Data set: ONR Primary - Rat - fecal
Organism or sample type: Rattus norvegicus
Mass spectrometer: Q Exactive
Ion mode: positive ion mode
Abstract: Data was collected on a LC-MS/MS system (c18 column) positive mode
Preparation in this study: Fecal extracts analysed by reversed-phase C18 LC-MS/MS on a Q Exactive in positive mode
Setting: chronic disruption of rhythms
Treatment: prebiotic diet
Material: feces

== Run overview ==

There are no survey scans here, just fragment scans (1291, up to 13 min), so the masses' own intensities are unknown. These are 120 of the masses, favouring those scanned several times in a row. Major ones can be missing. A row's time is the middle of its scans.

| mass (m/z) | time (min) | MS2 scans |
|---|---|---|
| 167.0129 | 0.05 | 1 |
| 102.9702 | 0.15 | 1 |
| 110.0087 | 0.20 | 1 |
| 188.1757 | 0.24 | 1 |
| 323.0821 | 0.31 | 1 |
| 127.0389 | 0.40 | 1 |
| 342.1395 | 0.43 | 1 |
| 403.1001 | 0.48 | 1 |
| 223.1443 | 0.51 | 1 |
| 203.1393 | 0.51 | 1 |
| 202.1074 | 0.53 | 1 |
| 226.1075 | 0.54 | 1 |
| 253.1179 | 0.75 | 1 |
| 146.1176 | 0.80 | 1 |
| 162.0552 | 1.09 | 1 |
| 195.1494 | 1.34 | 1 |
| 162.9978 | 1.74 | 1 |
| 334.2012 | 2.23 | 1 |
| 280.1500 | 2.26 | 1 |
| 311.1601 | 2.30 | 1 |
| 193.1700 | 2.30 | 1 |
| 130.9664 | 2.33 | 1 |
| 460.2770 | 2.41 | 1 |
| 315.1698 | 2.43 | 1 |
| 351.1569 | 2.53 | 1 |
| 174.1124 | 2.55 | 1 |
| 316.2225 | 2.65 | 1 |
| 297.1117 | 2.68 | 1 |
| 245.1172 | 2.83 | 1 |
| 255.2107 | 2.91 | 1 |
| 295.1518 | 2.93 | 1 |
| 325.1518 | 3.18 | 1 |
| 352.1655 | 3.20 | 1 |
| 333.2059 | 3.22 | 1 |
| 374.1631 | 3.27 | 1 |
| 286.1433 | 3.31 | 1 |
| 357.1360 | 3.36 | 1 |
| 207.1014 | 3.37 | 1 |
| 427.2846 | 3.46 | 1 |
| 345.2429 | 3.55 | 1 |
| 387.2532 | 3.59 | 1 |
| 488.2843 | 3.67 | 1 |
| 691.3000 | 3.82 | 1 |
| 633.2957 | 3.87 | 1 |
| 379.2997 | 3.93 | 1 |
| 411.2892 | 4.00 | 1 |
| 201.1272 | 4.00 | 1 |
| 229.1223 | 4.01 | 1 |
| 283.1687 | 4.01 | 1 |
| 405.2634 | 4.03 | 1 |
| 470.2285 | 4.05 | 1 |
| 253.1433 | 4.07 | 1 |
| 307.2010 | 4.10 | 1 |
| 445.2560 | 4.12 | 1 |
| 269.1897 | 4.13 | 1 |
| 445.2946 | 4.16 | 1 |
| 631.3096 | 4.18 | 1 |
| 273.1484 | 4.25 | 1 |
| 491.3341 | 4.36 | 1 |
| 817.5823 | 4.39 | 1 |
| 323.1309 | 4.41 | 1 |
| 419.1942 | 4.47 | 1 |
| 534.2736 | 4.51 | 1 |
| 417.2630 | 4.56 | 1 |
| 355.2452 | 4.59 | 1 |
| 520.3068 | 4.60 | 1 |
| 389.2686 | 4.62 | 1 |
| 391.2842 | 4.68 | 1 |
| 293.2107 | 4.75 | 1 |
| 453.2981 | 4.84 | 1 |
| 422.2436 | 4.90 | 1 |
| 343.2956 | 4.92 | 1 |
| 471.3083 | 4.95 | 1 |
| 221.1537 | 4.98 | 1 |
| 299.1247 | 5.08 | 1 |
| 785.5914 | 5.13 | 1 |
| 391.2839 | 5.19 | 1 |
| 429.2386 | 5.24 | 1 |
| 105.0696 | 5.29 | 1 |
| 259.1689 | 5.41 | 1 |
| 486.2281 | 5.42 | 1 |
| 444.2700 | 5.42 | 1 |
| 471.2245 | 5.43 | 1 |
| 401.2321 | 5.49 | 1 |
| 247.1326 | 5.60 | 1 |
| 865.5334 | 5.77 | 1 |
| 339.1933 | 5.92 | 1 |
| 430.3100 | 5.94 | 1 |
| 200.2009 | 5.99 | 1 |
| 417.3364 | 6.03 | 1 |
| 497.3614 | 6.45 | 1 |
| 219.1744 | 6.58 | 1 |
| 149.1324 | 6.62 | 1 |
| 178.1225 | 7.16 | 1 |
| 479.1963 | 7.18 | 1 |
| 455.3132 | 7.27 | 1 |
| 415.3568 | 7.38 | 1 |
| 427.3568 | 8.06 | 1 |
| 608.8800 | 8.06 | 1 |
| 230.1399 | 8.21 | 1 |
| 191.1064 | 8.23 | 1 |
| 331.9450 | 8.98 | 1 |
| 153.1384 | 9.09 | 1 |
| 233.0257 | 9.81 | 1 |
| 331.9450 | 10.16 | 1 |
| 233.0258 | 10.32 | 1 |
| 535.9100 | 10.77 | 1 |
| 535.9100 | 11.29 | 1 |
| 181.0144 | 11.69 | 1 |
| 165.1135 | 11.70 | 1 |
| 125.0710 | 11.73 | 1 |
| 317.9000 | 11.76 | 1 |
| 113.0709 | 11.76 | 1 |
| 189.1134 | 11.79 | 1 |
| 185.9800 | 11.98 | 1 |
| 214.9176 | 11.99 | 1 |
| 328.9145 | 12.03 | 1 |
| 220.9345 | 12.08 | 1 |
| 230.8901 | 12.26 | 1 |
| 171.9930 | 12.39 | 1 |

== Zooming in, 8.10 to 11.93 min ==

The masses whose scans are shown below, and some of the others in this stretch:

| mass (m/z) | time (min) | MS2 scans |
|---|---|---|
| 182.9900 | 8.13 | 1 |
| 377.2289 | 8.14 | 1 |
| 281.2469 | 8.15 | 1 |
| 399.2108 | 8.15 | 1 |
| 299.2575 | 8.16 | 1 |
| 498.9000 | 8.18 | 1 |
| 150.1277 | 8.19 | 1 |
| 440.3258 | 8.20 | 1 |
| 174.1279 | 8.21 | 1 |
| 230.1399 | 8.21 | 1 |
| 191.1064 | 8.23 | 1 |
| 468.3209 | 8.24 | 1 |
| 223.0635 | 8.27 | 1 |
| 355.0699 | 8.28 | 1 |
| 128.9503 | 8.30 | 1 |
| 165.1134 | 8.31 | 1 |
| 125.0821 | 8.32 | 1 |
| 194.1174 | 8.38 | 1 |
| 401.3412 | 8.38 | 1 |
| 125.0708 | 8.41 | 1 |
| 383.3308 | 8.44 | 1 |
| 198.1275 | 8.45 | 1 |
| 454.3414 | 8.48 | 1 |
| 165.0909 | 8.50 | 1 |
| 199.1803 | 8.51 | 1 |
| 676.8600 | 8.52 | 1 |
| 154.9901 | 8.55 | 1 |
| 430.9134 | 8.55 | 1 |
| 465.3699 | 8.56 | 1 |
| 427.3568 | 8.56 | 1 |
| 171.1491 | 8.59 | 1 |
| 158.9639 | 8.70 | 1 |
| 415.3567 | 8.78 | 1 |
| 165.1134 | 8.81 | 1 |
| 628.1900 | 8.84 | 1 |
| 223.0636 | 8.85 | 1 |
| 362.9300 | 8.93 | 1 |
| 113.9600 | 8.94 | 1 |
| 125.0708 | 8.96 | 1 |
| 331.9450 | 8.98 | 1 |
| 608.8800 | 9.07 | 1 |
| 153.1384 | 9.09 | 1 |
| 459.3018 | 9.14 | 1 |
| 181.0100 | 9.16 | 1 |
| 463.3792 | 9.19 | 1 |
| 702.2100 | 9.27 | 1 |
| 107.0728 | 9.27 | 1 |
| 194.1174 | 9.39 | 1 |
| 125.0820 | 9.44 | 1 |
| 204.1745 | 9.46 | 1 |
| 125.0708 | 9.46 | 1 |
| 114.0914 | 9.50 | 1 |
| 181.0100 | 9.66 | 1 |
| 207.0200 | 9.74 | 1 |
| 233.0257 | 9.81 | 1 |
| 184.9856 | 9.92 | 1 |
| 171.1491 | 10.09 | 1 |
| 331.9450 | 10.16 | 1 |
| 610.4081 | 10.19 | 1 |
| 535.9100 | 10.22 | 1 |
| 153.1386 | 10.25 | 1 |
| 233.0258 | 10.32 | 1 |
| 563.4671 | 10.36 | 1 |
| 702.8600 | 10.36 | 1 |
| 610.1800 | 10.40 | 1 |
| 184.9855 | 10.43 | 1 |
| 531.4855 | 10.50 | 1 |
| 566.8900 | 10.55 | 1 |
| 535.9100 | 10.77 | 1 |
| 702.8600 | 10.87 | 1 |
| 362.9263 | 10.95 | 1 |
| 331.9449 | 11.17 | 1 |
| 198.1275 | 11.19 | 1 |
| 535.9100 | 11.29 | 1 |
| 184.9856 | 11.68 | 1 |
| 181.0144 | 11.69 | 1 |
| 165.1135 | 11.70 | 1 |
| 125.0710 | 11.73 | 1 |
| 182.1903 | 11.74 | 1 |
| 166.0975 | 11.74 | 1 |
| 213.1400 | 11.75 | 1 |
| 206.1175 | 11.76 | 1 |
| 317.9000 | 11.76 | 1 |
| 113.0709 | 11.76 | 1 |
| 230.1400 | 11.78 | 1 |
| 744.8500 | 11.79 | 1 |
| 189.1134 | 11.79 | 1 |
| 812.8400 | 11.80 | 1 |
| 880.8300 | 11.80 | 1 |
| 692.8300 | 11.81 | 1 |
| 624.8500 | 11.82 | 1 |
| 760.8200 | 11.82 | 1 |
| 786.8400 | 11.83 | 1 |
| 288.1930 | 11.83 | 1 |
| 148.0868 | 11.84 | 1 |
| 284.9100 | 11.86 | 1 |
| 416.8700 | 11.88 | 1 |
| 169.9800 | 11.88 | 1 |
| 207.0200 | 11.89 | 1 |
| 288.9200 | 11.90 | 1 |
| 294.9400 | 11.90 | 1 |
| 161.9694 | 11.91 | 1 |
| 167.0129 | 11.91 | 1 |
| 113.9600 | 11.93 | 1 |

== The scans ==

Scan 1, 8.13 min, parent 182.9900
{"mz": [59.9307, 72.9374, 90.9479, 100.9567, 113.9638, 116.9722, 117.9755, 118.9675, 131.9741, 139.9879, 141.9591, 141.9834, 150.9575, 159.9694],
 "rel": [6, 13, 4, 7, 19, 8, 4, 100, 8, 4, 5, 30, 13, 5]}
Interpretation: Reads as inorganic or metal-containing ion. Estimated probability 0.80.

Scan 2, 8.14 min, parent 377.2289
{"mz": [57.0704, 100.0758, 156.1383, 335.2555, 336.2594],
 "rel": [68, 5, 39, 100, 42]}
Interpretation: Small ions: 156.1383 C9H18NO+, 57.0704 C4H9+.

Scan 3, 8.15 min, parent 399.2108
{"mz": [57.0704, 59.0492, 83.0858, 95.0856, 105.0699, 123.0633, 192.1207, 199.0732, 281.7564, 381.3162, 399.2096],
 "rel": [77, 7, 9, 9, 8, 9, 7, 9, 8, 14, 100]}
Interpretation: Small ions: 105.0699 C8H9+, 95.0856 C7H11+, 83.0858 C6H11+, 59.0492 C3H7O+, 57.0704 C4H9+.

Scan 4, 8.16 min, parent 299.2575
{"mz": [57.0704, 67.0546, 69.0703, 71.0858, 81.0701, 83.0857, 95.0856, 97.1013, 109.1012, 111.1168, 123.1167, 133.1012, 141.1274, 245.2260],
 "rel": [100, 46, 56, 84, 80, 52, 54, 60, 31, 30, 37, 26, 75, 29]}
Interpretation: C18H35O3+; most likely C18H34O3 as [M+H]+. No structure assigned. Estimated probability 0.83. Class: Fatty Acyls.
Assigned peaks:
  57.0704 C4H9+
  67.0546 C5H7+
  69.0703 C5H9+
  71.0858 C5H11+
  81.0701 C6H9+
  83.0857 C6H11+
  95.0856 C7H11+
  97.1013 C7H13+
  109.1012 C8H13+
  111.1168 C8H15+
  123.1167 C9H15+
  133.1012 C10H13+
  141.1274 C9H17O+
  245.2260 C18H29+

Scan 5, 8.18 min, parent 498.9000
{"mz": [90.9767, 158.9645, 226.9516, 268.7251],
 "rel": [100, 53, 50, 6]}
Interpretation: Reads as salt cluster ion. Estimated probability 0.96.

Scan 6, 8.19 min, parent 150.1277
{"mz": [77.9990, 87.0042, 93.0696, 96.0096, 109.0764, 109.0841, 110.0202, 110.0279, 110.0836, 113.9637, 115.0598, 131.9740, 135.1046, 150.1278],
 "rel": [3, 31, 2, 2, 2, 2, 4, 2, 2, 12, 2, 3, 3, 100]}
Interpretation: Best ion formula, uncertain: C10H16N+.

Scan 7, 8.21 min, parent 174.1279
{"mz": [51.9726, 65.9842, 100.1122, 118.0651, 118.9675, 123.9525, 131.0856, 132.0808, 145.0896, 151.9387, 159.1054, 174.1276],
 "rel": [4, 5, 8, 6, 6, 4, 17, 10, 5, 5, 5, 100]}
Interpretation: C12H16N+; most likely C12H15N as [M+H]+. No structure assigned. Estimated probability 0.96.
Possible structures for C12H15N [M+H]+ (probability):
  2,2,4-Trimethyl-1,2-dihydroquinoline, CC1=CC(C)(C)Nc2ccccc21 (0.47)
  2-methyl-1,2,3,6,7,8-hexahydrocyclopenta[e]indole, CC1Cc2c(ccc3c2CCC3)N1 (0.19)
  CC1Cc2cccc3c2N1C(C)C3 (0.09)
  other (0.25)
Assigned peaks:
  118.0651 C8H8N+
  131.0856 C10H11+
  132.0808 C9H10N+
  145.0896 C10H11N+•
  159.1054 C11H13N+•
  174.1276 C12H16N+ (precursor)

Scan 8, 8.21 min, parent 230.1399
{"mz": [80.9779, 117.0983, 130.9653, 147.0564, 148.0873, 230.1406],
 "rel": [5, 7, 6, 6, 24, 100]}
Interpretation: Best ion formula, uncertain: C12H16N5+. This scan alone may not settle the call.

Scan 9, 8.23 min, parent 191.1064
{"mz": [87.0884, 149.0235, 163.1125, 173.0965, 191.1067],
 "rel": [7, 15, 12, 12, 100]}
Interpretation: C12H15O2+; most likely C12H14O2 as [M+H]+. No structure assigned. Estimated probability 0.82.
Possible structures (probability):
  Ligustilide, CCCC=C1OC(=O)C2=C1CCC=C2 as [M+H]+ (0.41)
  1a,2,2-trimethyl-3aH-oxireno[2,3-c]chromene, CC1(C)OC2C=CC=CC2=C2OC21C as [M+H]+ (0.06)
  Narchinol B, CC1CC(O)C=C2C(=O)C=CC(O)C21C as [M+H-H2O]+ (0.06)
  other (0.47)
Assigned peaks:
  163.1125 C11H15O+
  173.0965 C12H13O+
  191.1067 C12H15O2+ (precursor)

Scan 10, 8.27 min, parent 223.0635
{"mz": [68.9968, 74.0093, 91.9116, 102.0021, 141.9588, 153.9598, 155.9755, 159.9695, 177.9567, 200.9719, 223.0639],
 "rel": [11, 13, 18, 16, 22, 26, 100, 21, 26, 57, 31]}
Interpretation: Reads as inorganic or metal-containing ion. Estimated probability 0.80.

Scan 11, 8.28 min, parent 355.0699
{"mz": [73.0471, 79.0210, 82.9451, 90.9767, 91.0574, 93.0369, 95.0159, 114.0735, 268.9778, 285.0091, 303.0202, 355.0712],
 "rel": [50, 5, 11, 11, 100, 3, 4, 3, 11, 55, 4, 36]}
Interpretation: Reads as siloxane background ion. Estimated probability 0.95.

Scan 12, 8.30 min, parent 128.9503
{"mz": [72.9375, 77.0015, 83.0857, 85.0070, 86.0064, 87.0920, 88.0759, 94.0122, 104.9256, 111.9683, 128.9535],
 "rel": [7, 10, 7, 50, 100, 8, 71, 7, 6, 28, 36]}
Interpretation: Best ion formula, uncertain: C2H3Cl2O2+. Some main peaks are unassigned, so the spectrum may be mixed.

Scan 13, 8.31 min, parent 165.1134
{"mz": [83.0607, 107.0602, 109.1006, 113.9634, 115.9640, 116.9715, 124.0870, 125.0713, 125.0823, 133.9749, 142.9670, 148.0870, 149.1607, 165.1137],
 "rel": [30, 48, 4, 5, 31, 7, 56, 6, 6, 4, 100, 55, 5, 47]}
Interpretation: Best ion formula, uncertain: C8H13N4+. Estimated probability 0.80.
Assigned peaks:
  83.0607 C4H7N2+
  107.0602 C6H7N2+
  124.0870 C6H10N3+
  125.0823 C5H9N4+
  148.0870 C8H10N3+
  165.1137 C8H13N4+ (precursor)

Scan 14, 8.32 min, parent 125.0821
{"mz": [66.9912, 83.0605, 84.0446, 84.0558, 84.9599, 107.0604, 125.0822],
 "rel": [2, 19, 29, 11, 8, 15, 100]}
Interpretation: The ion is C5H9N4+.

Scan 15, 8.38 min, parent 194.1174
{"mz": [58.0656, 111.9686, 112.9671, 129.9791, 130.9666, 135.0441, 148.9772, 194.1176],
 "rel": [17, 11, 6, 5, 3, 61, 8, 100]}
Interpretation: C11H16NO2+; most likely C11H16NO2 as [M]+. No structure assigned. Estimated probability 0.74.
Possible structures for C11H16NO2 [M]+ (probability):
  (4-carboxyphenyl)methyl-trimethylazanium, C[N+](C)(C)Cc1ccc(C(=O)O)cc1 (0.53)
  other (0.47)
Assigned peaks:
  58.0656 C3H8N+
  135.0441 C8H7O2+
  194.1176 C11H16NO2+ (precursor)

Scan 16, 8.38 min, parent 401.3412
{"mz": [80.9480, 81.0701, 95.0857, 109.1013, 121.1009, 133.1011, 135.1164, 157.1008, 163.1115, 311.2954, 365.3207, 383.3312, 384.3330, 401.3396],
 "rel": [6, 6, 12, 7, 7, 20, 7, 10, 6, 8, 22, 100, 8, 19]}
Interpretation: The ion is C27H45O2+. Estimated probability 1.00.
Assigned peaks:
  81.0701 C6H9+
  95.0857 C7H11+
  109.1013 C8H13+
  121.1009 C9H13+
  133.1011 C10H13+
  135.1164 C10H15+
  157.1008 C12H13+
  163.1115 C11H15O+
  311.2954 C20H39O2+
  365.3207 C27H41+
  383.3312 C27H43O+
  401.3396 C27H45O2+ (precursor)

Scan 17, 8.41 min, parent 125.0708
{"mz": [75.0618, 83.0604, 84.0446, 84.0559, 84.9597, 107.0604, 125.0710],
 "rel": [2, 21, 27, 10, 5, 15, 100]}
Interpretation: The ion is C6H9N2O+. Estimated probability 1.00.
Assigned peaks:
  83.0604 C4H7N2+
  84.0446 C4H6NO+
  107.0604 C6H7N2+
  125.0710 C6H9N2O+ (precursor)

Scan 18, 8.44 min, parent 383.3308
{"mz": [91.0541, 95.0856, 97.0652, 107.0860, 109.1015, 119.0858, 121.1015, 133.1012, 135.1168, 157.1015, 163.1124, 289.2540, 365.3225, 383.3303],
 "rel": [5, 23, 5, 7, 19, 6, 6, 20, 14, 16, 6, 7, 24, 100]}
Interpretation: The ion is C27H43O+. Estimated probability 1.00.
Assigned peaks:
  91.0541 C7H7+
  95.0856 C7H11+
  97.0652 C6H9O+
  107.0860 C8H11+
  109.1015 C8H13+
  119.0858 C9H11+
  121.1015 C9H13+
  133.1012 C10H13+
  135.1168 C10H15+
  157.1015 C12H13+
  163.1124 C11H15O+
  289.2540 C20H33O+
  383.3303 C27H43O+ (precursor)

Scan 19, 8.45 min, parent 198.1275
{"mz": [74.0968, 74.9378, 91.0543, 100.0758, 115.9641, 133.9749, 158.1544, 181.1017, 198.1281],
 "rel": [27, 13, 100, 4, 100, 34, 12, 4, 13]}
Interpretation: The ion is C14H16N+. Some main peaks are unassigned, so the spectrum may be mixed.

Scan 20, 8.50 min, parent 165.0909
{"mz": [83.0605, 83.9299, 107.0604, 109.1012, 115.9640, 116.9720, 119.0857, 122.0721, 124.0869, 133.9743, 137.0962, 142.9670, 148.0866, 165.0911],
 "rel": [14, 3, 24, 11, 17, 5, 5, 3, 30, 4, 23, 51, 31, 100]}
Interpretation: The ion is C10H13O2+.

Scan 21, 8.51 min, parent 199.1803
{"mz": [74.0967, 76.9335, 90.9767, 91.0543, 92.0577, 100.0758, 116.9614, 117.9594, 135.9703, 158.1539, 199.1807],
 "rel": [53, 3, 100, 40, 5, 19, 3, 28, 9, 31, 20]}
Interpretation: Best ion formula, uncertain: C11H23N2O+. Estimated probability 0.61.
Assigned peaks:
  74.0967 C4H12N+
  91.0543 C7H7+
  100.0758 C5H10NO+
  158.1539 C9H20NO+
  199.1807 C11H23N2O+ (precursor)

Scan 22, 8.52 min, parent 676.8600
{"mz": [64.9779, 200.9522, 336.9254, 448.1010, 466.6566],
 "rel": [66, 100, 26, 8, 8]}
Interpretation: Reads as inorganic or metal-containing ion. Estimated probability 0.80.

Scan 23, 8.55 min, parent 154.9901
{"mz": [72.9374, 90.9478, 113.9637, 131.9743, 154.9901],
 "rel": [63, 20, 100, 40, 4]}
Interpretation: Reads as inorganic or metal-containing ion. Estimated probability 0.80.

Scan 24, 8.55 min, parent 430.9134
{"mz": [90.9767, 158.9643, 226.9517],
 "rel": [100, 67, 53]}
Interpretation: Reads as salt cluster ion. Estimated probability 0.84.

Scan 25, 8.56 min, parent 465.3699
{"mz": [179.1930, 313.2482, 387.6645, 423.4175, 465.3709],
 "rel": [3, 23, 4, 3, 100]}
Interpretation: Best ion formula, uncertain: C30H50NaO2+.

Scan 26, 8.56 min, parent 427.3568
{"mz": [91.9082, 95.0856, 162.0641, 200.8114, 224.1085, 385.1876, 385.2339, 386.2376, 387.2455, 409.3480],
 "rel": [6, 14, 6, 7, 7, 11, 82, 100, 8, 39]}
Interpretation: The ion is C29H47O2+. This scan alone may not settle the call. Some main peaks are unassigned, so the spectrum may be mixed.

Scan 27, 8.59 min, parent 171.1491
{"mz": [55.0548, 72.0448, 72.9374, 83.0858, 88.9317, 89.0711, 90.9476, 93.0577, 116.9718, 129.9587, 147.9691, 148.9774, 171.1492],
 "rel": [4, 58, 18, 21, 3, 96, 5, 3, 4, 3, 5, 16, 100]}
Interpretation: Tentatively 3-Cyclohexyl-1,1-dimethylurea, CN(C)C(=O)NC1CCCCC1 (C9H18N2O, [M+H]+). Estimated probability 0.59.
Possible structures for C9H18N2O [M+H]+ (probability):
  3-Cyclohexyl-1,1-dimethylurea, CN(C)C(=O)NC1CCCCC1 (0.59)
  other (0.41)
Assigned peaks:
  72.0448 C3H6NO+
  83.0858 C6H11+
  89.0711 C3H9N2O+
  171.1492 C9H19N2O+ (precursor)

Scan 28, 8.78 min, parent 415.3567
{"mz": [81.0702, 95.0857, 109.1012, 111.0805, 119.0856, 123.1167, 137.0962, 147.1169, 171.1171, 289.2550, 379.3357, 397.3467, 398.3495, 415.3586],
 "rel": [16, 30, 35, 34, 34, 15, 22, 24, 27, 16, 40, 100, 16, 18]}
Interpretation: C28H47O2+; most likely C28H46O2 as [M+H]+. No structure assigned. Estimated probability 0.88.
Assigned peaks:
  81.0702 C6H9+
  95.0857 C7H11+
  109.1012 C8H13+
  111.0805 C7H11O+
  119.0856 C9H11+
  123.1167 C9H15+
  137.0962 C9H13O+
  147.1169 C11H15+
  171.1171 C13H15+
  379.3357 C28H43+
  397.3467 C28H45O+
  415.3586 C28H47O2+ (precursor)

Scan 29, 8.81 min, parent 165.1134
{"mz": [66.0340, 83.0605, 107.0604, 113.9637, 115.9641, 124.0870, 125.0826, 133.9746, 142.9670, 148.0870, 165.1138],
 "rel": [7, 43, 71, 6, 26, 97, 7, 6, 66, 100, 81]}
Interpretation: Best ion formula, uncertain: C8H13N4+. Estimated probability 0.80.
Assigned peaks:
  66.0340 C4H4N+
  83.0605 C4H7N2+
  107.0604 C6H7N2+
  124.0870 C6H10N3+
  125.0826 C5H9N4+
  148.0870 C8H10N3+
  165.1138 C8H13N4+ (precursor)

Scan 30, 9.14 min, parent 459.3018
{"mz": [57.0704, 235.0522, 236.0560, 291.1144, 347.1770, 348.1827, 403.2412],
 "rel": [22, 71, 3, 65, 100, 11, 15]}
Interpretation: C28H44O3P+; most likely C28H43O3P as [M+H]+. No structure assigned. Estimated probability 0.90.
Possible structures for C28H43O3P [M+H]+ (probability):
  bis(2,4-ditert-butylphenyl) hydrogen phosphite, CC(C)(C)c1ccc(OP(O)Oc2ccc(C(C)(C)C)cc2C(C)(C)C)c(C(C)(C)C)c1 (0.49)
  bis(3,5-ditert-butylphenyl) hydrogen phosphite, CC(C)(C)c1cc(OP(O)Oc2cc(C(C)(C)C)cc(C(C)(C)C)c2)cc(C(C)(C)C)c1 (0.03)
  bis(3,4-ditert-butylphenyl) hydrogen phosphite, CC(C)(C)c1ccc(OP(O)Oc2ccc(C(C)(C)C)c(C(C)(C)C)c2)cc1C(C)(C)C (0.03)
  other (0.45)
Assigned peaks:
  57.0704 C4H9+
  235.0522 C12H12O3P+
  291.1144 C16H20O3P+
  347.1770 C20H28O3P+
  403.2412 C24H36O3P+

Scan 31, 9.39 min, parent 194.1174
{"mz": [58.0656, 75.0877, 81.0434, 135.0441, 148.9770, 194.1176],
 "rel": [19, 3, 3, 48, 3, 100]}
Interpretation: C11H16NO2+; most likely C11H15NO2 as [M+H]+. No structure assigned. Estimated probability 0.90.
Possible structures for C11H15NO2 [M+H]+ (probability):
  1,3-Benzodioxolylbutanamine, CCC(N)Cc1ccc2c(c1)OCO2 (0.35)
  3-[[ethyl(methyl)amino]methyl]benzoic acid, CCN(C)Cc1cccc(C(=O)O)c1 (0.05)
  other (0.60)
Assigned peaks:
  58.0656 C3H8N+
  135.0441 C8H7O2+
  194.1176 C11H16NO2+ (precursor)

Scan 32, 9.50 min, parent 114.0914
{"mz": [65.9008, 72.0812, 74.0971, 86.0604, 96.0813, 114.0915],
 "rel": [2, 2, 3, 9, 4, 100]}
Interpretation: The ion is C6H12NO+. Estimated probability 0.99.
Assigned peaks:
  72.0812 C4H10N+
  86.0604 C4H8NO+
  96.0813 C6H10N+
  114.0915 C6H12NO+ (precursor)

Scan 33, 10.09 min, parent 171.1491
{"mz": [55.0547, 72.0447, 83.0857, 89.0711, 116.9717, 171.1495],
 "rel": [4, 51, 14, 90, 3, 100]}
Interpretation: C9H19N2O+; most likely C9H18N2O as [M+H]+. No structure assigned. Estimated probability 0.90.
Possible structures for C9H18N2O [M+H]+ (probability):
  3-Cyclohexyl-1,1-dimethylurea, CN(C)C(=O)NC1CCCCC1 (0.28)
  other (0.72)
Assigned peaks:
  55.0547 C4H7+
  72.0447 C3H6NO+
  83.0857 C6H11+
  89.0711 C3H9N2O+
  171.1495 C9H19N2O+ (precursor)

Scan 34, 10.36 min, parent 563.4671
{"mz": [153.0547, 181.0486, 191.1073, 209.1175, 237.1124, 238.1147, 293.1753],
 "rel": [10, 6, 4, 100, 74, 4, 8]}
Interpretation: The ion is C35H63O5+. Estimated probability 0.98.
Assigned peaks:
  153.0547 C8H9O3+
  209.1175 C12H17O3+
  237.1124 C13H17O4+
  293.1753 C17H25O4+

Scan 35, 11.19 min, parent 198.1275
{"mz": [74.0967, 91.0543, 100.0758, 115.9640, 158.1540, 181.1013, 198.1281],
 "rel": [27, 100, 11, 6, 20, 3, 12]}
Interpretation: The ion is C14H16N+. Estimated probability 1.00.
Assigned peaks:
  91.0543 C7H7+
  198.1281 C14H16N+ (precursor)

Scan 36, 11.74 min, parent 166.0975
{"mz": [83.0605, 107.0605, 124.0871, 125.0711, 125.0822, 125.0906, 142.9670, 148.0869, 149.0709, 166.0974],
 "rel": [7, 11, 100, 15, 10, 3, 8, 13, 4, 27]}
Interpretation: C8H12N3O+; most likely C8H11N3O as [M+H]+. No structure assigned. Estimated probability 0.88.
Possible structures for C8H11N3O [M+H]+ (probability):
  N-(2,5-dimethylpyrimidin-4-yl)acetamide, CC(=O)Nc1nc(C)ncc1C (in silico) (0.09)
  CC(=O)Nc1cnc(C)nc1C (in silico) (0.04)
  CC(=O)Nc1nc(C)cnc1C (in silico) (0.04)
  other (0.83)
Assigned peaks:
  83.0605 C4H7N2+
  107.0605 C6H7N2+
  124.0871 C6H10N3+
  125.0711 C6H9N2O+
  148.0869 C8H10N3+
  166.0974 C8H12N3O+ (precursor)

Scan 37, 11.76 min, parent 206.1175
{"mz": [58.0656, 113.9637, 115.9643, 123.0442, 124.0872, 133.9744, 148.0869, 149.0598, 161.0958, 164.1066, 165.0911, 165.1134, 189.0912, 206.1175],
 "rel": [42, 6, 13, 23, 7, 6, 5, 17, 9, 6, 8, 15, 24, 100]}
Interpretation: The ion is C12H16NO2+. Estimated probability 0.99.
Assigned peaks:
  58.0656 C3H8N+
  123.0442 C7H7O2+
  149.0598 C9H9O2+
  161.0958 C11H13O+
  164.1066 C10H14NO+
  165.0911 C10H13O2+
  189.0912 C12H13O2+
  206.1175 C12H16NO2+ (precursor)

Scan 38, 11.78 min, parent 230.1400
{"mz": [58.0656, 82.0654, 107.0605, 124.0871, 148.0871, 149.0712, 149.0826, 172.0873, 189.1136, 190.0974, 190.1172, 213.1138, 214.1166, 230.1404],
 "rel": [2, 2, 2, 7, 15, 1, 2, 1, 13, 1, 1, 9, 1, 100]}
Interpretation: The ion is C12H16N5+. Estimated probability 1.00. Class: Diazines.
Assigned peaks:
  58.0656 C3H8N+
  82.0654 C5H8N+
  107.0605 C6H7N2+
  124.0871 C6H10N3+
  148.0871 C8H10N3+
  149.0826 C7H9N4+
  172.0873 C10H10N3+
  189.1136 C10H13N4+
  213.1138 C12H13N4+
  230.1404 C12H16N5+ (precursor)

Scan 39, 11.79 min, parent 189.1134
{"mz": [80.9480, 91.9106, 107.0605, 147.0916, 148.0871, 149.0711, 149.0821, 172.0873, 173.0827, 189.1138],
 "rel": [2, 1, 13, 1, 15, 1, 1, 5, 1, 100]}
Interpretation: The ion is C10H13N4+. Possibly formed in the source. Estimated probability 0.99.
Assigned peaks:
  107.0605 C6H7N2+
  148.0871 C8H10N3+
  149.0821 C7H9N4+
  172.0873 C10H10N3+
  173.0827 C9H9N4+
  189.1138 C10H13N4+ (precursor)

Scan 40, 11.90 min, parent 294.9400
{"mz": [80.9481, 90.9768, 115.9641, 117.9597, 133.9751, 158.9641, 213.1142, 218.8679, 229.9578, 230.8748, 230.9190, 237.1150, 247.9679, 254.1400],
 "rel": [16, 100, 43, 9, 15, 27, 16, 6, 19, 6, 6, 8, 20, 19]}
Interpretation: Reads as salt cluster ion. Estimated probability 0.80.

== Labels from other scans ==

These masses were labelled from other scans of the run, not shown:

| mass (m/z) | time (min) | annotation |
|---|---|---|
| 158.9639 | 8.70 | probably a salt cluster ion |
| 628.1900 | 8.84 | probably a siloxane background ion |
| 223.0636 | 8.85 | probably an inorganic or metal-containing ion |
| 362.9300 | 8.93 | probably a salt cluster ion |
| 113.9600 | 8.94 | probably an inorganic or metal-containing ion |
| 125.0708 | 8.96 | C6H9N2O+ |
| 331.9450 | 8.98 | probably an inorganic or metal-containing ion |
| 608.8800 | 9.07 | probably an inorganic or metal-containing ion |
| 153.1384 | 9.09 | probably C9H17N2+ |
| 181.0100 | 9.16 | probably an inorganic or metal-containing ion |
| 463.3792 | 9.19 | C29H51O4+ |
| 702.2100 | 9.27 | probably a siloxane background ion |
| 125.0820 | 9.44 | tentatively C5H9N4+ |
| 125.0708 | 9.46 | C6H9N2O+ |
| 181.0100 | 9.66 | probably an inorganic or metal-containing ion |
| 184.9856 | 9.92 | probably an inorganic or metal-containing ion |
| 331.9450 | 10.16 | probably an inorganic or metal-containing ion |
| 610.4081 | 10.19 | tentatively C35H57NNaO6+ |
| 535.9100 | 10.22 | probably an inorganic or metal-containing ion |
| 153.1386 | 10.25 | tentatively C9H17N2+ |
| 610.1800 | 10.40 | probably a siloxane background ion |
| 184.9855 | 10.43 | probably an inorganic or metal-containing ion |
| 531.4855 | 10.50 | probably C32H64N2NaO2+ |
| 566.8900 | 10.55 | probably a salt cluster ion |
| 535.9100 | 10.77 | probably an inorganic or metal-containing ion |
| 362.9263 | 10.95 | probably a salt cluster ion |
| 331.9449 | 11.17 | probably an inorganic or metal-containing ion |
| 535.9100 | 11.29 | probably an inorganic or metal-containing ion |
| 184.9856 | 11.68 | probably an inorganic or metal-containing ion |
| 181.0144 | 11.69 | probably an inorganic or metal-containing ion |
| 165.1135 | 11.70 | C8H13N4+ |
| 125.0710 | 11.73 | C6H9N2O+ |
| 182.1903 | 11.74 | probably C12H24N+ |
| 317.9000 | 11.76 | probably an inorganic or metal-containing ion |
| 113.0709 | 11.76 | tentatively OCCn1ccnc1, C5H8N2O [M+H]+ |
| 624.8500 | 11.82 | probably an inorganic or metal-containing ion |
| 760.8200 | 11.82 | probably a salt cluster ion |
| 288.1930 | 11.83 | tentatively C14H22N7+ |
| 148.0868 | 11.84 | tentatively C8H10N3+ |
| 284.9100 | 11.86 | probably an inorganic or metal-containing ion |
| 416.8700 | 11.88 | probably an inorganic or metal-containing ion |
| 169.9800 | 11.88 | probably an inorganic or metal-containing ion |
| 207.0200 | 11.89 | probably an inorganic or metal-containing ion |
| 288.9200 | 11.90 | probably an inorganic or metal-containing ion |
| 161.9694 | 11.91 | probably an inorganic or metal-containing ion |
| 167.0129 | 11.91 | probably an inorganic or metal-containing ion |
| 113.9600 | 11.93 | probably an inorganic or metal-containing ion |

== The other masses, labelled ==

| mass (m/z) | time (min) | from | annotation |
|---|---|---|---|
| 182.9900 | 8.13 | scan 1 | probably an inorganic or metal-containing ion |
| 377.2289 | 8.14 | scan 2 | unknown |
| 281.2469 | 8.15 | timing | probably [M+H-H2O]+ of the molecule that gives 299.2575 (C18H34O3) |
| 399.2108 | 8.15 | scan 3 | unknown |
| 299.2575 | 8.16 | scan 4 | probably C18H34O3 [M+H]+ |
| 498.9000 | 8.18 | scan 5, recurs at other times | probably a salt cluster ion (perhaps background, or a peak's tail) |
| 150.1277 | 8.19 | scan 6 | tentatively C10H16N+ |
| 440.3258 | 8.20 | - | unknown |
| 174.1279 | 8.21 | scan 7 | probably C12H15N [M+H]+ |
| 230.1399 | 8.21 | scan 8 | tentatively C12H16N5+ |
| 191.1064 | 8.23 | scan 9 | probably C12H14O2 [M+H]+ |
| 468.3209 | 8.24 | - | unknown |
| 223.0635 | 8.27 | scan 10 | probably an inorganic or metal-containing ion |
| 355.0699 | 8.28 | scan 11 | probably a siloxane background ion |
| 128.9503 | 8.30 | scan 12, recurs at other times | tentatively C2H3Cl2O2+ (the spectrum may be mixed) (perhaps background, or a peak's tail) |
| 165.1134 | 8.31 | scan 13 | tentatively C8H13N4+ |
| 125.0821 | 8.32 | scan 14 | probably C5H9N4+ |
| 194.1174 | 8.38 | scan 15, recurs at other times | probably C11H16NO2 [M]+ (perhaps background, or a peak's tail) |
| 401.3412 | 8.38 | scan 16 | C27H45O2+ |
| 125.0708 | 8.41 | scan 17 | C6H9N2O+ |
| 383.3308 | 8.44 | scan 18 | C27H43O+ |
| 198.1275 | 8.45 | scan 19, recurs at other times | probably C14H16N+ (the spectrum may be mixed) (perhaps background, or a peak's tail) |
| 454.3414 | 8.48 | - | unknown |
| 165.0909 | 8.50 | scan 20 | probably C10H13O2+ |
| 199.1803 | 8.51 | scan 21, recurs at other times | tentatively C11H23N2O+ (perhaps background, or a peak's tail) |
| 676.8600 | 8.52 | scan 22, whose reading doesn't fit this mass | unknown |
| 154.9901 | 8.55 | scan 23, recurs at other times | probably an inorganic or metal-containing ion (perhaps background, or a peak's tail) |
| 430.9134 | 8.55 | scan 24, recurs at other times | probably a salt cluster ion (perhaps background, or a peak's tail) |
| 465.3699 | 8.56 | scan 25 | tentatively C30H50NaO2+ |
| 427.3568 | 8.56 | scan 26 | probably C29H47O2+ (the spectrum may be mixed) |
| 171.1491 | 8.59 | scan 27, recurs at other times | tentatively 3-Cyclohexyl-1,1-dimethylurea, C9H18N2O [M+H]+ (perhaps background, or a peak's tail) |
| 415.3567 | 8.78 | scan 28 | probably C28H46O2 [M+H]+ |
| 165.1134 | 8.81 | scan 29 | tentatively C8H13N4+ |
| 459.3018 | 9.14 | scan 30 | probably C28H43O3P [M+H]+ |
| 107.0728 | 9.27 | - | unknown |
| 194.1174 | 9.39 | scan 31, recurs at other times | probably C11H15NO2 [M+H]+ (perhaps background, or a peak's tail) |
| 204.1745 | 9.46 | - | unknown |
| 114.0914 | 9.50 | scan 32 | C6H12NO+ |
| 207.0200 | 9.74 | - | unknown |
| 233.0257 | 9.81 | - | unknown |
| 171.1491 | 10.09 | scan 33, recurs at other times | probably C9H18N2O [M+H]+ (perhaps background, or a peak's tail) |
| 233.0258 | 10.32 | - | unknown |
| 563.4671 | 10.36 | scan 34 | C35H63O5+ |
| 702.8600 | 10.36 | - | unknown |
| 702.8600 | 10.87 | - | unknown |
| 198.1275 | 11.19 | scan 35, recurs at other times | C14H16N+ (perhaps background, or a peak's tail) |
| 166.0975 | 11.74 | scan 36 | probably C8H11N3O [M+H]+ |
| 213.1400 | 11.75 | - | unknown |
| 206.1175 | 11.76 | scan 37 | C12H16NO2+ |
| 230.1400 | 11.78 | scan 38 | C12H16N5+ |
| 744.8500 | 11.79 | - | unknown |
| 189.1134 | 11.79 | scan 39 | C10H13N4+ |
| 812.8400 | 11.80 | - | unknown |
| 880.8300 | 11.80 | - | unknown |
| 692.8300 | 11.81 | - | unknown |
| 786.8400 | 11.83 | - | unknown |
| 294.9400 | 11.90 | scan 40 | probably a salt cluster ion |

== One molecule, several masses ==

- At 8.16 min, 2 masses probably come from one molecule, C18H34O3: 299.2575 [M+H]+ and 281.2469 [M+H-H2O]+.